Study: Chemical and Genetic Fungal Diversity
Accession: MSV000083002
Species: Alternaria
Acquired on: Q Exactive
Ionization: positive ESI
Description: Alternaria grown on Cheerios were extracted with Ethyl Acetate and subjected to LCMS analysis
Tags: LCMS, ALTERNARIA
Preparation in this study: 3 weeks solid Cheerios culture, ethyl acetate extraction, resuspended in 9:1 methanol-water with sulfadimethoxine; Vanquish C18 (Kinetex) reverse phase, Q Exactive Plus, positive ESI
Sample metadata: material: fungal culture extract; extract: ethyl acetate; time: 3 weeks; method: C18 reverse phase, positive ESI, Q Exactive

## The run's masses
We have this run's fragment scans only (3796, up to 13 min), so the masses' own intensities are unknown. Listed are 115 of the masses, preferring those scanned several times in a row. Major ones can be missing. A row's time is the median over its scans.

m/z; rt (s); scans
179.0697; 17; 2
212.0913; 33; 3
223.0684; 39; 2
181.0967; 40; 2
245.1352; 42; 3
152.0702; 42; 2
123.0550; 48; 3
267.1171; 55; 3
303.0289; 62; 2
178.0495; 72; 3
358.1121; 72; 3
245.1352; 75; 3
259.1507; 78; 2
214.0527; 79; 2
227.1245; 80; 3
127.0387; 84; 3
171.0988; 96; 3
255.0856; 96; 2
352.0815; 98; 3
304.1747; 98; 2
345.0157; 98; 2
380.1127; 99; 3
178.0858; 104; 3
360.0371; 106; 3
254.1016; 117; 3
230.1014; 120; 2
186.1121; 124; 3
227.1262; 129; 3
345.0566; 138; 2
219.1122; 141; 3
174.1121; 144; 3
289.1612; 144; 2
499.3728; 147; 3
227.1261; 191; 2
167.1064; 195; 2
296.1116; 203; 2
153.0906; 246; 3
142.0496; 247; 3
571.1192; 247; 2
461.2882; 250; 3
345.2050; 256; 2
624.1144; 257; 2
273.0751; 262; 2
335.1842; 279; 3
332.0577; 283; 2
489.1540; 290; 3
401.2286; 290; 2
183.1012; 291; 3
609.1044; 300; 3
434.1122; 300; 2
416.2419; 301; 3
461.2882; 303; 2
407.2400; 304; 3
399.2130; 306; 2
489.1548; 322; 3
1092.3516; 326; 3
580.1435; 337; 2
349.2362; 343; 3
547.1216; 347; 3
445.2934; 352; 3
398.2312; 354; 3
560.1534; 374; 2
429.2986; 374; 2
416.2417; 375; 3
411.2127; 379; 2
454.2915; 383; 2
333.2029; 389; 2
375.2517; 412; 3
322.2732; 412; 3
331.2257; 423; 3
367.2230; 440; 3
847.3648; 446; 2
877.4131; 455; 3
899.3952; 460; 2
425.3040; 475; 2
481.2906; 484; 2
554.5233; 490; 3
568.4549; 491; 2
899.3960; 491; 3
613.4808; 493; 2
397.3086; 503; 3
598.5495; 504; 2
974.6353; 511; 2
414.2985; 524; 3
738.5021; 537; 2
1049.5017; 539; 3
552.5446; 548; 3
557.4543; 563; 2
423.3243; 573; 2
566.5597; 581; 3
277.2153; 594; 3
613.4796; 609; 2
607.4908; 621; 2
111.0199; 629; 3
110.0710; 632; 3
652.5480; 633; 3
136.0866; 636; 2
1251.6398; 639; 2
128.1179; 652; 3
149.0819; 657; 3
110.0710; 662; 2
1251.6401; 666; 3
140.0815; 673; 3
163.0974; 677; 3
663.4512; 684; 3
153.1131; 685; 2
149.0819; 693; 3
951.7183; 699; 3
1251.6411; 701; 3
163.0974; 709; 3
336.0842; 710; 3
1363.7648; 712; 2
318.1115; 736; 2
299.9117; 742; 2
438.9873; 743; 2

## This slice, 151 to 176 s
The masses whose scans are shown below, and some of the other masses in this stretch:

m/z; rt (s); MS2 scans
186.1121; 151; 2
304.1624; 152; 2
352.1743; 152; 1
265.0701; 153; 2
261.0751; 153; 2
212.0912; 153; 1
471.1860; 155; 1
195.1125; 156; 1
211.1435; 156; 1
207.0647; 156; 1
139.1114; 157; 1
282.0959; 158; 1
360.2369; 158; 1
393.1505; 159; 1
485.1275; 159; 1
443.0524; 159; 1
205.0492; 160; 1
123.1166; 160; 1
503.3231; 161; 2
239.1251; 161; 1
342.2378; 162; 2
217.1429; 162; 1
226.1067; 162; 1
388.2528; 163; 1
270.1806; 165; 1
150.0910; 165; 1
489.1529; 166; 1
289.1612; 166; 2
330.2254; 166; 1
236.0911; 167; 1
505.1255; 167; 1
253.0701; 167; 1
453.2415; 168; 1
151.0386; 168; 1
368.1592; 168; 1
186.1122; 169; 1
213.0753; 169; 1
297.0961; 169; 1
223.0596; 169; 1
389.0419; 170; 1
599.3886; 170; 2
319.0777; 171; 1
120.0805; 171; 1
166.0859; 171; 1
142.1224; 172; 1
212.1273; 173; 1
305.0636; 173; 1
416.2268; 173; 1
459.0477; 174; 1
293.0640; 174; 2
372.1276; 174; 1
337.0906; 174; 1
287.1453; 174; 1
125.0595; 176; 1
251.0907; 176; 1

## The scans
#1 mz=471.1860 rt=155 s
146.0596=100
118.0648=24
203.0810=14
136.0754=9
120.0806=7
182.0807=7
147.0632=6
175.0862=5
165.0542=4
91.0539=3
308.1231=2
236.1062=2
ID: The ion is C23H27N4O7+. (p = 0.96).
Annotated peaks:
  m/z 203.0810 C11H11N2O2+
  m/z 182.0807 C9H12NO3+
  m/z 175.0862 C10H11N2O+
  m/z 165.0542 C9H9O3+
  m/z 146.0596 C9H8NO+
  m/z 136.0754 C8H10NO+
  m/z 120.0806 C8H10N+
  m/z 118.0648 C8H8N+

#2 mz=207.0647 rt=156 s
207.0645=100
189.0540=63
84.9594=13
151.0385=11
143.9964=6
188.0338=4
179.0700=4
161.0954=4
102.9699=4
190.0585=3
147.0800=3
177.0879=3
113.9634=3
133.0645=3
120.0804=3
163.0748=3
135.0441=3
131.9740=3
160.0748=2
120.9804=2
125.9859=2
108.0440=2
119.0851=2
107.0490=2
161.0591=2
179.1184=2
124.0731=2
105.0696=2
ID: The ion is C11H11O4+. (p = 0.98).
Annotated peaks:
  m/z 207.0645 C11H11O4+ (precursor)
  m/z 189.0540 C11H9O3+ (loss of H2O)
  m/z 179.0700 C10H11O3+ (loss of CO)
  m/z 163.0748 C10H11O2+ (loss of CO2)
  m/z 151.0385 C8H7O3+ (loss of C3H4O)
  m/z 135.0441 C8H7O2+ (loss of C3H4O2)
  m/z 133.0645 C9H9O+ (loss of C2H2O3)

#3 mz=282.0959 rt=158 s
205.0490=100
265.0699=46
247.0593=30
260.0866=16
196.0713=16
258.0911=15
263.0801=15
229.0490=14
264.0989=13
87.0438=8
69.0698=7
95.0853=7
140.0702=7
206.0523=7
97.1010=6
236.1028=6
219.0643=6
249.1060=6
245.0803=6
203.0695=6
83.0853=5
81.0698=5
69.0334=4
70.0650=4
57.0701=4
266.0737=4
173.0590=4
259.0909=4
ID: Ion C13H16NO6+, likely [M+NH4]+ of C13H12O6; structure open. This scan alone may not settle the call. (p = 0.84).
Annotated peaks:
  m/z 265.0699 C13H13O6+ (loss of NH3)
  m/z 247.0593 C13H11O5+ (loss of H2O + NH3)
  m/z 229.0490 C13H9O4+ (loss of 2 H2O + NH3)
  m/z 219.0643 C12H11O4+ (loss of CH5NO2)
  m/z 205.0490 C11H9O4+ (loss of C2H7NO2)
  m/z 203.0695 C12H11O3+ (loss of CH5NO3)
  m/z 97.1010 C7H13+ (loss of C6H3NO6)
  m/z 95.0853 C7H11+ (loss of C6H5NO6)
  m/z 87.0438 C4H7O2+ (loss of C9H9NO4)
  m/z 83.0853 C6H11+ (loss of C7H5NO6)
  m/z 81.0698 C6H9+
  m/z 69.0698 C5H9+
  m/z 69.0334 C4H5O+

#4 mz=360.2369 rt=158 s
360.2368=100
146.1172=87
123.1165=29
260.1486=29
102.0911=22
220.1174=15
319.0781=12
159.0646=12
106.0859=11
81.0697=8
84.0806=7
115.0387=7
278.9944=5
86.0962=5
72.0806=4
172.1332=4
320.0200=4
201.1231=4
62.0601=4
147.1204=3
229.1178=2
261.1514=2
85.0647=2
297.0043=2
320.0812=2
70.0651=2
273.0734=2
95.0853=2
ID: Ion C18H34NO6+, likely [M+H]+ of C18H33NO6; structure open. (p = 0.95).
Ranked candidates for C18H33NO6 [M+H]+:
  COC(=O)CCC(=O)OC1CC(C)(C)N(OCC(C)(C)O)C(C)(C)C1: 0.04
  CC(C)(O)CON1C(C)(C)CC(OC(=O)CCCC(=O)O)CC1(C)C: 0.03
  CC1(C)CC(O)CC(C)(C)N1CCOCCOC(=O)CCCC(=O)O (in silico): 0.03
  none of these: 0.90
Annotated peaks:
  m/z 360.2368 C18H34NO6+ (precursor)
  m/z 260.1486 C12H22NO5+ (loss of C6H12O)
  m/z 220.1174 C9H18NO5+ (loss of C9H16O)
  m/z 172.1332 C9H18NO2+ (loss of C9H16O4)
  m/z 159.0646 C7H11O4+
  m/z 146.1172 C7H16NO2+
  m/z 123.1165 C9H15+
  m/z 115.0387 C5H7O3+
  m/z 106.0859 C4H12NO2+
  m/z 102.0911 C5H12NO+
  m/z 86.0962 C5H12N+
  m/z 84.0806 C5H10N+
  m/z 81.0697 C6H9+
  m/z 72.0806 C4H10N+
  m/z 62.0601 C2H8NO+

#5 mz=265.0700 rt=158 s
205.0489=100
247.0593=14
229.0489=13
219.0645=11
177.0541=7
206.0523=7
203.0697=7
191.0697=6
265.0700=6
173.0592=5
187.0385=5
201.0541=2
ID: Appears at about the same time as scan 3, and together they fit one molecule, C13H12O6, as [M+NH4]+ there and [M+H]+ here. That would make the ion C13H13O6+.
Annotated peaks:
  m/z 265.0700 C13H13O6+ (precursor)
  m/z 247.0593 C13H11O5+ (loss of H2O)
  m/z 229.0489 C13H9O4+ (loss of 2 H2O)
  m/z 219.0645 C12H11O4+ (loss of CH2O2)
  m/z 205.0489 C11H9O4+ (loss of C2H4O2)
  m/z 203.0697 C12H11O3+ (loss of CH2O3)
  m/z 191.0697 C11H11O3+ (loss of C2H2O3)
  m/z 187.0385 C11H7O3+ (loss of C2H6O3)
  m/z 177.0541 C10H9O3+ (loss of C3H4O3)
  m/z 173.0592 C11H9O2+ (loss of C2H4O4)

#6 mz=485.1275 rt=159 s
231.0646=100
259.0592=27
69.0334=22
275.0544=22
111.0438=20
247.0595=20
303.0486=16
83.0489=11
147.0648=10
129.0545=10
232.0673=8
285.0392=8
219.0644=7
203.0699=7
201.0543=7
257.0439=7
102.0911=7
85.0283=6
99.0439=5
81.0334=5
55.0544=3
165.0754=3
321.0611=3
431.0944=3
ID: The ion is C21H25O13+. (p = 0.99).
Annotated peaks:
  m/z 303.0486 C15H11O7+ (loss of C6H14O6)
  m/z 275.0544 C14H11O6+
  m/z 259.0592 C14H11O5+
  m/z 257.0439 C14H9O5+
  m/z 247.0595 C13H11O5+
  m/z 231.0646 C13H11O4+
  m/z 219.0644 C12H11O4+
  m/z 203.0699 C12H11O3+
  m/z 201.0543 C12H9O3+
  m/z 147.0648 C6H11O4+
  m/z 129.0545 C6H9O3+
  m/z 111.0438 C6H7O2+
  m/z 99.0439 C5H7O2+
  m/z 85.0283 C4H5O2+
  m/z 83.0489 C5H7O+
  m/z 81.0334 C5H5O+
  m/z 69.0334 C4H5O+

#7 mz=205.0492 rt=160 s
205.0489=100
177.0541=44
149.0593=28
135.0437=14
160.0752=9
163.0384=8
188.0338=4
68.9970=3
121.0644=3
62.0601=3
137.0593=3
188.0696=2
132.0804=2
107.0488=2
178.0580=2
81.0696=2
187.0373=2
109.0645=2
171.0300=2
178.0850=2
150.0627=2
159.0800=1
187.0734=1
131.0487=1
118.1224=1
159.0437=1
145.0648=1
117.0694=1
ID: The ion is C11H9O4+. (p = 1.00).
Annotated peaks:
  m/z 205.0489 C11H9O4+ (precursor)
  m/z 177.0541 C10H9O3+ (loss of CO)
  m/z 163.0384 C9H7O3+ (loss of C2H2O)
  m/z 149.0593 C9H9O2+ (loss of C2O2)
  m/z 135.0437 C8H7O2+ (loss of C3H2O2)
  m/z 121.0644 C8H9O+ (loss of C3O3)
  m/z 107.0488 C7H7O+ (loss of C4H2O3)
  m/z 68.9970 C3HO2+ (loss of C8H8O2)

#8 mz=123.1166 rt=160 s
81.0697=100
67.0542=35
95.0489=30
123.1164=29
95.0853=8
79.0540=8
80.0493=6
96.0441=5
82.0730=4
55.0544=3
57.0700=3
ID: The ion is C9H15+. (p = 1.00).
Annotated peaks:
  m/z 123.1164 C9H15+ (precursor)
  m/z 95.0853 C7H11+ (loss of C2H4)
  m/z 81.0697 C6H9+ (loss of C3H6)
  m/z 79.0540 C6H7+ (loss of C3H8)
  m/z 67.0542 C5H7+ (loss of C4H8)

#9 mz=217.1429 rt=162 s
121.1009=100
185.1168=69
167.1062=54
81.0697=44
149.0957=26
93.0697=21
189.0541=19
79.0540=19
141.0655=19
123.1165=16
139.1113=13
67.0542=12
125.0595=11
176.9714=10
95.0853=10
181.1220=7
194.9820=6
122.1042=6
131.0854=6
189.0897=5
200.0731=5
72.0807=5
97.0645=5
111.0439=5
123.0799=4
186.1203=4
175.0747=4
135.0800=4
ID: Ion C11H21O4+, likely [M+H]+ of C11H20O4; structure open. (p = 0.97).
Annotated peaks:
  m/z 185.1168 C10H17O3+ (loss of CH4O)
  m/z 181.1220 C11H17O2+ (loss of 2 H2O)
  m/z 167.1062 C10H15O2+
  m/z 149.0957 C10H13O+
  m/z 139.1113 C9H15O+ (loss of C2H6O3)
  m/z 131.0854 C10H11+
  m/z 123.1165 C9H15+ (loss of C2H6O4)
  m/z 123.0799 C8H11O+
  m/z 121.1009 C9H13+
  m/z 111.0439 C6H7O2+
  m/z 97.0645 C6H9O+ (loss of C5H12O3)
  m/z 95.0853 C7H11+ (loss of C4H10O4)
  m/z 93.0697 C7H9+
  m/z 81.0697 C6H9+ (loss of C5H12O4)
  m/z 79.0540 C6H7+
  m/z 67.0542 C5H7+ (loss of C6H14O4)

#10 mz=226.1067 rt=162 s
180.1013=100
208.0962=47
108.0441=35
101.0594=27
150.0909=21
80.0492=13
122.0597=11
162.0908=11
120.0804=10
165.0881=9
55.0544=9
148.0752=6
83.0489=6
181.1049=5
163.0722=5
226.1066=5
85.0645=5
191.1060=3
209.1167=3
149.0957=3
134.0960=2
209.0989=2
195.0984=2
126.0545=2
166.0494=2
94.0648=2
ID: Ion C11H16NO4+, likely [M+H]+ of C11H15NO4; structure open. (p = 1.00).
Ranked candidates for C11H15NO4 [M+H]+:
  5-[2-formyl-5-(hydroxymethyl)pyrrol-1-yl]pentanoic acid, O=Cc1ccc(CO)n1CCCCC(=O)O (in silico): 0.11
  none of these: 0.89
Annotated peaks:
  m/z 226.1066 C11H16NO4+ (precursor)
  m/z 208.0962 C11H14NO3+ (loss of H2O)
  m/z 180.1013 C10H14NO2+ (loss of CH2O2)
  m/z 162.0908 C10H12NO+ (loss of CH2O2 + H2O)
  m/z 150.0909 C9H12NO+ (loss of C2H4O3)
  m/z 148.0752 C9H10NO+ (loss of C2H6O3)
  m/z 122.0597 C7H8NO+ (loss of C4H8O3)
  m/z 120.0804 C8H10N+ (loss of C3H6O4)
  m/z 108.0441 C6H6NO+ (loss of C5H10O3)
  m/z 101.0594 C5H9O2+ (loss of C6H7NO2)
  m/z 85.0645 C5H9O+ (loss of C6H7NO3)
  m/z 83.0489 C5H7O+ (loss of C6H9NO3)
  m/z 80.0492 C5H6N+ (loss of C6H10O4)
  m/z 55.0544 C4H7+ (loss of C7H9NO4)

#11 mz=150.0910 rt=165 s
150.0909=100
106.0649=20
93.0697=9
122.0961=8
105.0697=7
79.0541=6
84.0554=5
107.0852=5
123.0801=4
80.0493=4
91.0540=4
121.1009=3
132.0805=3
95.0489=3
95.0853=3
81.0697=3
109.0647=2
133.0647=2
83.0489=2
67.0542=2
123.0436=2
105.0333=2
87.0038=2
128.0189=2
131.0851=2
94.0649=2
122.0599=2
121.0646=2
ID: The ion is C9H12NO+. (p = 0.99).
Annotated peaks:
  m/z 150.0909 C9H12NO+ (precursor)
  m/z 133.0647 C9H9O+ (loss of NH3)
  m/z 132.0805 C9H10N+ (loss of H2O)
  m/z 123.0801 C8H11O+ (loss of HCN)
  m/z 122.0961 C8H12N+ (loss of CO)
  m/z 122.0599 C7H8NO+ (loss of C2H4)
  m/z 121.0646 C8H9O+ (loss of CH3N)
  m/z 109.0647 C7H9O+ (loss of C2H3N)
  m/z 107.0852 C8H11+ (loss of HNCO)
  m/z 106.0649 C7H8N+ (loss of C2H4O)
  m/z 105.0697 C8H9+ (loss of CH3NO)
  m/z 105.0333 C7H5O+ (loss of C2H7N)
  m/z 95.0853 C7H11+ (loss of C2HNO)
  m/z 95.0489 C6H7O+ (loss of C3H5N)
  m/z 94.0649 C6H8N+ (loss of C3H4O)
  m/z 93.0697 C7H9+ (loss of C2H3NO)
  m/z 91.0540 C7H7+ (loss of C2H5NO)
  m/z 83.0489 C5H7O+ (loss of C4H5N)
  m/z 81.0697 C6H9+ (loss of C3H3NO)
  m/z 80.0493 C5H6N+ (loss of C4H6O)
  m/z 79.0541 C6H7+ (loss of C3H5NO)
  m/z 67.0542 C5H7+ (loss of C4H5NO)

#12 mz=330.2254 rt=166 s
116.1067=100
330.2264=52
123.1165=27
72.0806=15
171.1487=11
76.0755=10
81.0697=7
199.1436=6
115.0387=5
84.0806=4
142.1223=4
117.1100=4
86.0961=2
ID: Ion C17H32NO5+, likely [M+H]+ of C17H31NO5; structure open. (p = 0.95). Likely class: Fatty Acyls.
Ranked candidates for C17H31NO5 [M+H]+:
  COCCN1C(C)(C)CC(OC(=O)CCCC(=O)O)CC1(C)C (in silico): 0.09
  COCCN1C(C)(C)CC(OC(=O)CCC(=O)OC)CC1(C)C (in silico): 0.06
  none of these: 0.85
Annotated peaks:
  m/z 330.2264 C17H32NO5+ (precursor)
  m/z 123.1165 C9H15+
  m/z 116.1067 C6H14NO+
  m/z 115.0387 C5H7O3+
  m/z 84.0806 C5H10N+
  m/z 81.0697 C6H9+
  m/z 76.0755 C3H10NO+
  m/z 72.0806 C4H10N+

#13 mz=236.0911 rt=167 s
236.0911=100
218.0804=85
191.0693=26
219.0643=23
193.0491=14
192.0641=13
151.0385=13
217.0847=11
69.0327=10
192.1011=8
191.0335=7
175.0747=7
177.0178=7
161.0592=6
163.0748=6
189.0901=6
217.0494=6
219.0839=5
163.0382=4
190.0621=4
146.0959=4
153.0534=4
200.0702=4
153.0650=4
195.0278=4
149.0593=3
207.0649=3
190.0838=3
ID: The ion is C12H14NO4+. (p = 0.98).
Annotated peaks:
  m/z 236.0911 C12H14NO4+ (precursor)
  m/z 219.0643 C12H11O4+ (loss of NH3)
  m/z 218.0804 C12H12NO3+ (loss of H2O)
  m/z 200.0702 C12H10NO2+ (loss of 2 H2O)
  m/z 193.0491 C10H9O4+ (loss of C2H5N)
  m/z 192.1011 C11H14NO2+ (loss of CO2)
  m/z 192.0641 C10H10NO3+ (loss of C2H4O)
  m/z 191.0693 C11H11O3+ (loss of CH3NO)
  m/z 191.0335 C10H7O4+ (loss of C2H7N)
  m/z 177.0178 C9H5O4+ (loss of C3H9N)
  m/z 175.0747 C11H11O2+ (loss of CH3NO2)
  m/z 163.0748 C10H11O2+ (loss of C2H3NO2)
  m/z 163.0382 C9H7O3+ (loss of C3H7NO)
  m/z 161.0592 C10H9O2+ (loss of C2H5NO2)
  m/z 153.0534 C8H9O3+ (loss of C4H5NO)
  m/z 151.0385 C8H7O3+ (loss of C4H7NO)
  m/z 146.0959 C10H12N+ (loss of C2H2O4)
  m/z 69.0327 C4H5O+ (loss of C8H9NO3)

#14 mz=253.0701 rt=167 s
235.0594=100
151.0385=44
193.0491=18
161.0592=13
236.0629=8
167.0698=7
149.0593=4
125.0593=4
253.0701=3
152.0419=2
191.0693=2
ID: Ion C12H13O6+, likely [M+H]+ of C12H12O6; structure open. (p = 0.99).
Ranked candidates for C12H12O6 [M+H]+:
  Cc1cc(O)cc2c1C(=O)CC(O)(CC(=O)O)O2 (in silico): 0.10
  5-(2,4-dihydroxy-6-methylphenyl)-3,5-dioxopentanoic acid, Cc1cc(O)cc(O)c1C(=O)CC(=O)CC(=O)O: 0.06
  CC1(O)CC(=O)c2c(CC(=O)O)cc(O)cc2O1 (in silico): 0.06
  none of these: 0.78
Annotated peaks:
  m/z 253.0701 C12H13O6+ (precursor)
  m/z 235.0594 C12H11O5+ (loss of H2O)
  m/z 193.0491 C10H9O4+ (loss of C2H4O2)
  m/z 167.0698 C9H11O3+ (loss of C3H2O3)
  m/z 161.0592 C10H9O2+ (loss of C2H4O4)
  m/z 151.0385 C8H7O3+ (loss of C4H6O3)

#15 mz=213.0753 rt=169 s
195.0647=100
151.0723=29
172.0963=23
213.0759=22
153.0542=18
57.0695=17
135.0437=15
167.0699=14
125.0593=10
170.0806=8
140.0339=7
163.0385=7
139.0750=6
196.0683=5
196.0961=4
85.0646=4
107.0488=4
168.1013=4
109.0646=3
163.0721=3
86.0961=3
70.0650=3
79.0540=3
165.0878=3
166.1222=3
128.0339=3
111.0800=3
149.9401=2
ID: Ion C10H13O5+, likely [M+H]+ of C10H12O5; structure open. (p = 0.96).
Annotated peaks:
  m/z 213.0759 C10H13O5+ (precursor)
  m/z 195.0647 C10H11O4+ (loss of H2O)
  m/z 167.0699 C9H11O3+ (loss of CH2O2)
  m/z 163.0385 C9H7O3+
  m/z 153.0542 C8H9O3+ (loss of C2H4O2)
  m/z 139.0750 C8H11O2+ (loss of C2H2O3)
  m/z 135.0437 C8H7O2+ (loss of C2H6O3)
  m/z 125.0593 C7H9O2+ (loss of C3H4O3)
  m/z 57.0695 C4H9+ (loss of C6H4O5)

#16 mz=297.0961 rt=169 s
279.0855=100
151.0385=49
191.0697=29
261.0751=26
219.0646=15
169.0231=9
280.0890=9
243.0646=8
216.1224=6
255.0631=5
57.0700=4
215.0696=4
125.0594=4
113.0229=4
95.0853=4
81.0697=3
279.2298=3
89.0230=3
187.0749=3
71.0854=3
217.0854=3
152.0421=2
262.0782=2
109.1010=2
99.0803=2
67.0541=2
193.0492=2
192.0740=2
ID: Ion C14H17O7+, likely [M+H]+ of C14H16O7; structure open. (p = 0.97).
Ranked candidates for C14H16O7 [M+H]+:
  Cc1cc(O)cc2c1C(=O)CC(O)(CC(O)CC(=O)O)O2 (in silico): 0.10
  CC(=O)Oc1cc(O)c(C)cc1C(=O)CC(O)CC(=O)O: 0.09
  none of these: 0.81
Annotated peaks:
  m/z 279.0855 C14H15O6+ (loss of H2O)
  m/z 261.0751 C14H13O5+ (loss of 2 H2O)
  m/z 243.0646 C14H11O4+ (loss of 3 H2O)
  m/z 219.0646 C12H11O4+ (loss of C2H6O3)
  m/z 191.0697 C11H11O3+ (loss of C3H6O4)
  m/z 151.0385 C8H7O3+ (loss of C6H10O4)
  m/z 57.0700 C4H9+

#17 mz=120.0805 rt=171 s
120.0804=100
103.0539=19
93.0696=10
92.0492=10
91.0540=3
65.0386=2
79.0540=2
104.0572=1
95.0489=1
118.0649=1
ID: The ion is C8H10N+. May be an in-source fragment. (p = 1.00).
Annotated peaks:
  m/z 120.0804 C8H10N+ (precursor)
  m/z 103.0539 C8H7+ (loss of NH3)
  m/z 93.0696 C7H9+ (loss of HCN)
  m/z 92.0492 C6H6N+ (loss of C2H4)
  m/z 91.0540 C7H7+ (loss of CH3N)
  m/z 79.0540 C6H7+ (loss of C2H3N)
  m/z 65.0386 C5H5+ (loss of C3H5N)

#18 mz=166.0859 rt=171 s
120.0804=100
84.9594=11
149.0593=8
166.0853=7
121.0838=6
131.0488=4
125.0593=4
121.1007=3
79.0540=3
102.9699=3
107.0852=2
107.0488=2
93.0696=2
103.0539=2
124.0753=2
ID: The ion is C9H12NO2+. (p = 1.00).
Annotated peaks:
  m/z 166.0853 C9H12NO2+ (precursor)
  m/z 149.0593 C9H9O2+ (loss of NH3)
  m/z 120.0804 C8H10N+ (loss of CH2O2)

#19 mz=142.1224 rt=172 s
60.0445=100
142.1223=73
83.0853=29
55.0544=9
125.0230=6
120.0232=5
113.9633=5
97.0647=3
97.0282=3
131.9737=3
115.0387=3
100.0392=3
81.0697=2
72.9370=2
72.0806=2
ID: Ion C8H16NO+, likely [M+H]+ of C8H15NO; structure open. (p = 0.93).
Ranked candidates for C8H15NO [M+H]+:
  N-Cyclohexylacetamide, CC(=O)NC1CCCCC1: 0.47
  none of these: 0.53
Annotated peaks:
  m/z 142.1223 C8H16NO+ (precursor)
  m/z 83.0853 C6H11+ (loss of C2H5NO)
  m/z 60.0445 C2H6NO+ (loss of C6H10)
  m/z 55.0544 C4H7+ (loss of C4H9NO)

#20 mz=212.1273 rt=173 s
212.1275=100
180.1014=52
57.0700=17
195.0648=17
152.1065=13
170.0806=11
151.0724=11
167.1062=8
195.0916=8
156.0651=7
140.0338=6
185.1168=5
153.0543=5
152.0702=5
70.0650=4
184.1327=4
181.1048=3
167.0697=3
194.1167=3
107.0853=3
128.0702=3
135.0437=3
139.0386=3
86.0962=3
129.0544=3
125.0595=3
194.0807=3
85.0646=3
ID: Ion C11H18NO3+, likely [M+H]+ of C11H17NO3; structure open. (p = 0.91).
Annotated peaks:
  m/z 212.1275 C11H18NO3+ (precursor)
  m/z 194.1167 C11H16NO2+ (loss of H2O)
  m/z 185.1168 C10H17O3+ (loss of HCN)
  m/z 184.1327 C10H18NO2+ (loss of CO)
  m/z 180.1014 C10H14NO2+ (loss of CH4O)
  m/z 170.0806 C8H12NO3+ (loss of C3H6)
  m/z 167.1062 C10H15O2+ (loss of CH3NO)
  m/z 167.0697 C9H11O3+ (loss of C2H7N)
  m/z 156.0651 C7H10NO3+ (loss of C4H8)
  m/z 153.0543 C8H9O3+ (loss of C3H9N)
  m/z 152.1065 C9H14NO+ (loss of C2H4O2)
  m/z 152.0702 C8H10NO2+ (loss of C3H8O)
  m/z 140.0338 C6H6NO3+ (loss of C5H12)
  m/z 139.0386 C7H7O3+ (loss of C4H11N)
  m/z 135.0437 C8H7O2+
  m/z 129.0544 C6H9O3+ (loss of C5H9N)
  m/z 128.0702 C6H10NO2+ (loss of C5H8O)
  m/z 125.0595 C7H9O2+ (loss of C4H9NO)
  m/z 107.0853 C8H11+ (loss of C3H7NO3)
  m/z 86.0962 C5H12N+ (loss of C6H6O3)
  m/z 85.0646 C5H9O+ (loss of C6H9NO2)
  m/z 70.0650 C4H8N+ (loss of C7H10O3)
  m/z 57.0700 C4H9+ (loss of C7H9NO3)

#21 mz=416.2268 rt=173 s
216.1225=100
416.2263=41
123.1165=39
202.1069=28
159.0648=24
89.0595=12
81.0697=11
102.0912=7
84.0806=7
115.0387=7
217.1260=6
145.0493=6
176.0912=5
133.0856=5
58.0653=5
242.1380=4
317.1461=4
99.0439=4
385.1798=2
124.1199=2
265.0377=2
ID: Ion C20H34NO8+, likely [M+H]+ of C20H33NO8; structure open. (p = 0.95).
Annotated peaks:
  m/z 416.2263 C20H34NO8+ (precursor)
  m/z 216.1225 C10H18NO4+
  m/z 202.1069 C9H16NO4+
  m/z 176.0912 C7H14NO4+
  m/z 159.0648 C7H11O4+
  m/z 145.0493 C6H9O4+
  m/z 133.0856 C6H13O3+
  m/z 123.1165 C9H15+
  m/z 115.0387 C5H7O3+
  m/z 102.0912 C5H12NO+
  m/z 89.0595 C4H9O2+
  m/z 84.0806 C5H10N+
  m/z 81.0697 C6H9+
  m/z 58.0653 C3H8N+

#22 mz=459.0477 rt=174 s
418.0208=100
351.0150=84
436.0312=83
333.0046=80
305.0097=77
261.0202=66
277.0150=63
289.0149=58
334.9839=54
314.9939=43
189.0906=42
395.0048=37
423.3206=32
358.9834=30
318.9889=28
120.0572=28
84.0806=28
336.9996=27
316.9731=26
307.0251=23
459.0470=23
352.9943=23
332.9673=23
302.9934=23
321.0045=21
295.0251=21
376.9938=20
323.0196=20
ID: Low-mass fragments fit 84.0806 C5H10N+. Possible markers: 84.0806 (lysine or pipecolate immonium).

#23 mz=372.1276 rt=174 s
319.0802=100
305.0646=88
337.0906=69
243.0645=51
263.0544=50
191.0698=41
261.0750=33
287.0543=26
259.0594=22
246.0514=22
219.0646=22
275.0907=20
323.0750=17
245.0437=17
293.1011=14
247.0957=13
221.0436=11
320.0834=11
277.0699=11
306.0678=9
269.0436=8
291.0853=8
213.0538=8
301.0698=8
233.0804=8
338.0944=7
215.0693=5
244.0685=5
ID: Ion C16H22NO9+, likely [M+NH4]+ of C16H18O9; structure open. (p = 1.00).
Annotated peaks:
  m/z 337.0906 C16H17O8+ (loss of H2O + NH3)
  m/z 323.0750 C15H15O8+
  m/z 319.0802 C16H15O7+ (loss of 2 H2O + NH3)
  m/z 305.0646 C15H13O7+
  m/z 301.0698 C16H13O6+
  m/z 293.1011 C15H17O6+ (loss of CH5NO3)
  m/z 291.0853 C15H15O6+
  m/z 287.0543 C15H11O6+
  m/z 277.0699 C14H13O6+
  m/z 275.0907 C15H15O5+
  m/z 269.0436 C15H9O5+
  m/z 263.0544 C13H11O6+
  m/z 261.0750 C14H13O5+
  m/z 259.0594 C14H11O5+
  m/z 247.0957 C14H15O4+ (loss of C2H7NO5)
  m/z 246.0514 C13H10O5+•
  m/z 245.0437 C13H9O5+
  m/z 243.0645 C14H11O4+
  m/z 233.0804 C13H13O4+ (loss of C3H9NO5)
  m/z 221.0436 C11H9O5+ (loss of C5H13NO4)
  m/z 219.0646 C12H11O4+ (loss of C4H11NO5)
  m/z 215.0693 C13H11O3+
  m/z 213.0538 C13H9O3+
  m/z 191.0698 C11H11O3+ (loss of C5H11NO6)

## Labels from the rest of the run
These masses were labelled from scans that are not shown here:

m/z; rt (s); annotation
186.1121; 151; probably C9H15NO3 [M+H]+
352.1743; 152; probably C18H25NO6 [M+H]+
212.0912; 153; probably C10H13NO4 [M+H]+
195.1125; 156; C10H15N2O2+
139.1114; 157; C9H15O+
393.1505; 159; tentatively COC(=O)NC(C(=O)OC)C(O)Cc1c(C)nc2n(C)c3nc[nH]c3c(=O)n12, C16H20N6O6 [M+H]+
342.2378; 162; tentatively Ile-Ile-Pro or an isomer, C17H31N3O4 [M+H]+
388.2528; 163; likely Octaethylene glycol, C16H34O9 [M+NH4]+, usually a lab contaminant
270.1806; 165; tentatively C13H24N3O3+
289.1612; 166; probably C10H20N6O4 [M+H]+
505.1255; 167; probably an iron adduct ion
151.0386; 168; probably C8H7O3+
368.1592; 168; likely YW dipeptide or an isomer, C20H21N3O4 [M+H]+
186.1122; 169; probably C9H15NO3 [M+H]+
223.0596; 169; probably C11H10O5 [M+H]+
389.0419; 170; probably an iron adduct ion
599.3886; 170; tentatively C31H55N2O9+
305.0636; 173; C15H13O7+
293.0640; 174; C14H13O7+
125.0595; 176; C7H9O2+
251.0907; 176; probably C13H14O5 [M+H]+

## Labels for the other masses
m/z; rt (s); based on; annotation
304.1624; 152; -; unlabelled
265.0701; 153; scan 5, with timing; probably [M+H]+ of the molecule that gives 282.0959 (C13H12O6)
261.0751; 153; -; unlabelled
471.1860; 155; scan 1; C23H27N4O7+
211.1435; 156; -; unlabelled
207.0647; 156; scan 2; C11H11O4+
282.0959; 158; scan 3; probably C13H12O6 [M+NH4]+
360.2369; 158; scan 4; probably C18H33NO6 [M+H]+
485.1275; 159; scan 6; C21H25O13+
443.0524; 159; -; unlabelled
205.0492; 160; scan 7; C11H9O4+
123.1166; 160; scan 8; C9H15+
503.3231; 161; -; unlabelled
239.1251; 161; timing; probably [M+Na]+ of the molecule that gives 217.1429 (C11H20O4)
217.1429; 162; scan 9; probably C11H20O4 [M+H]+
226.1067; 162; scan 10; probably C11H15NO4 [M+H]+
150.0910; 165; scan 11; C9H12NO+
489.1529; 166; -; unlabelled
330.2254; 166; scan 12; probably C17H31NO5 [M+H]+
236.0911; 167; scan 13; C12H14NO4+
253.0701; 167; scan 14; probably C12H12O6 [M+H]+
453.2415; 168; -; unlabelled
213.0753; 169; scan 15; probably C10H12O5 [M+H]+
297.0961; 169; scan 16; probably C14H16O7 [M+H]+
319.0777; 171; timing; probably [M+Na]+ of the molecule that gives 297.0961 (C14H16O7)
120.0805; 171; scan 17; C8H10N+
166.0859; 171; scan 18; C9H12NO2+
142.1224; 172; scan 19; probably C8H15NO [M+H]+
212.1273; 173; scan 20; probably C11H17NO3 [M+H]+
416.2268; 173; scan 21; probably C20H33NO8 [M+H]+
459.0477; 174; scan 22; unlabelled
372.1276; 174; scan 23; probably C16H18O9 [M+NH4]+
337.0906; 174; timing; probably [M+H-H2O]+ of the molecule that gives 372.1276 (C16H18O9)
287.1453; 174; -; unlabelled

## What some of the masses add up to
- At 158 s, 2 masses probably come from one molecule, C13H12O6: 282.0959 [M+NH4]+ and 265.0701 [M+H]+.
- At 162 s, 2 masses probably come from one molecule, C11H20O4: 217.1429 [M+H]+ and 239.1251 [M+Na]+.
- At 169 s, 2 masses probably come from one molecule, C14H16O7: 297.0961 [M+H]+ and 319.0777 [M+Na]+.
- At 174 s, 2 masses probably come from one molecule, C16H18O9: 372.1276 [M+NH4]+ and 337.0906 [M+H-H2O]+.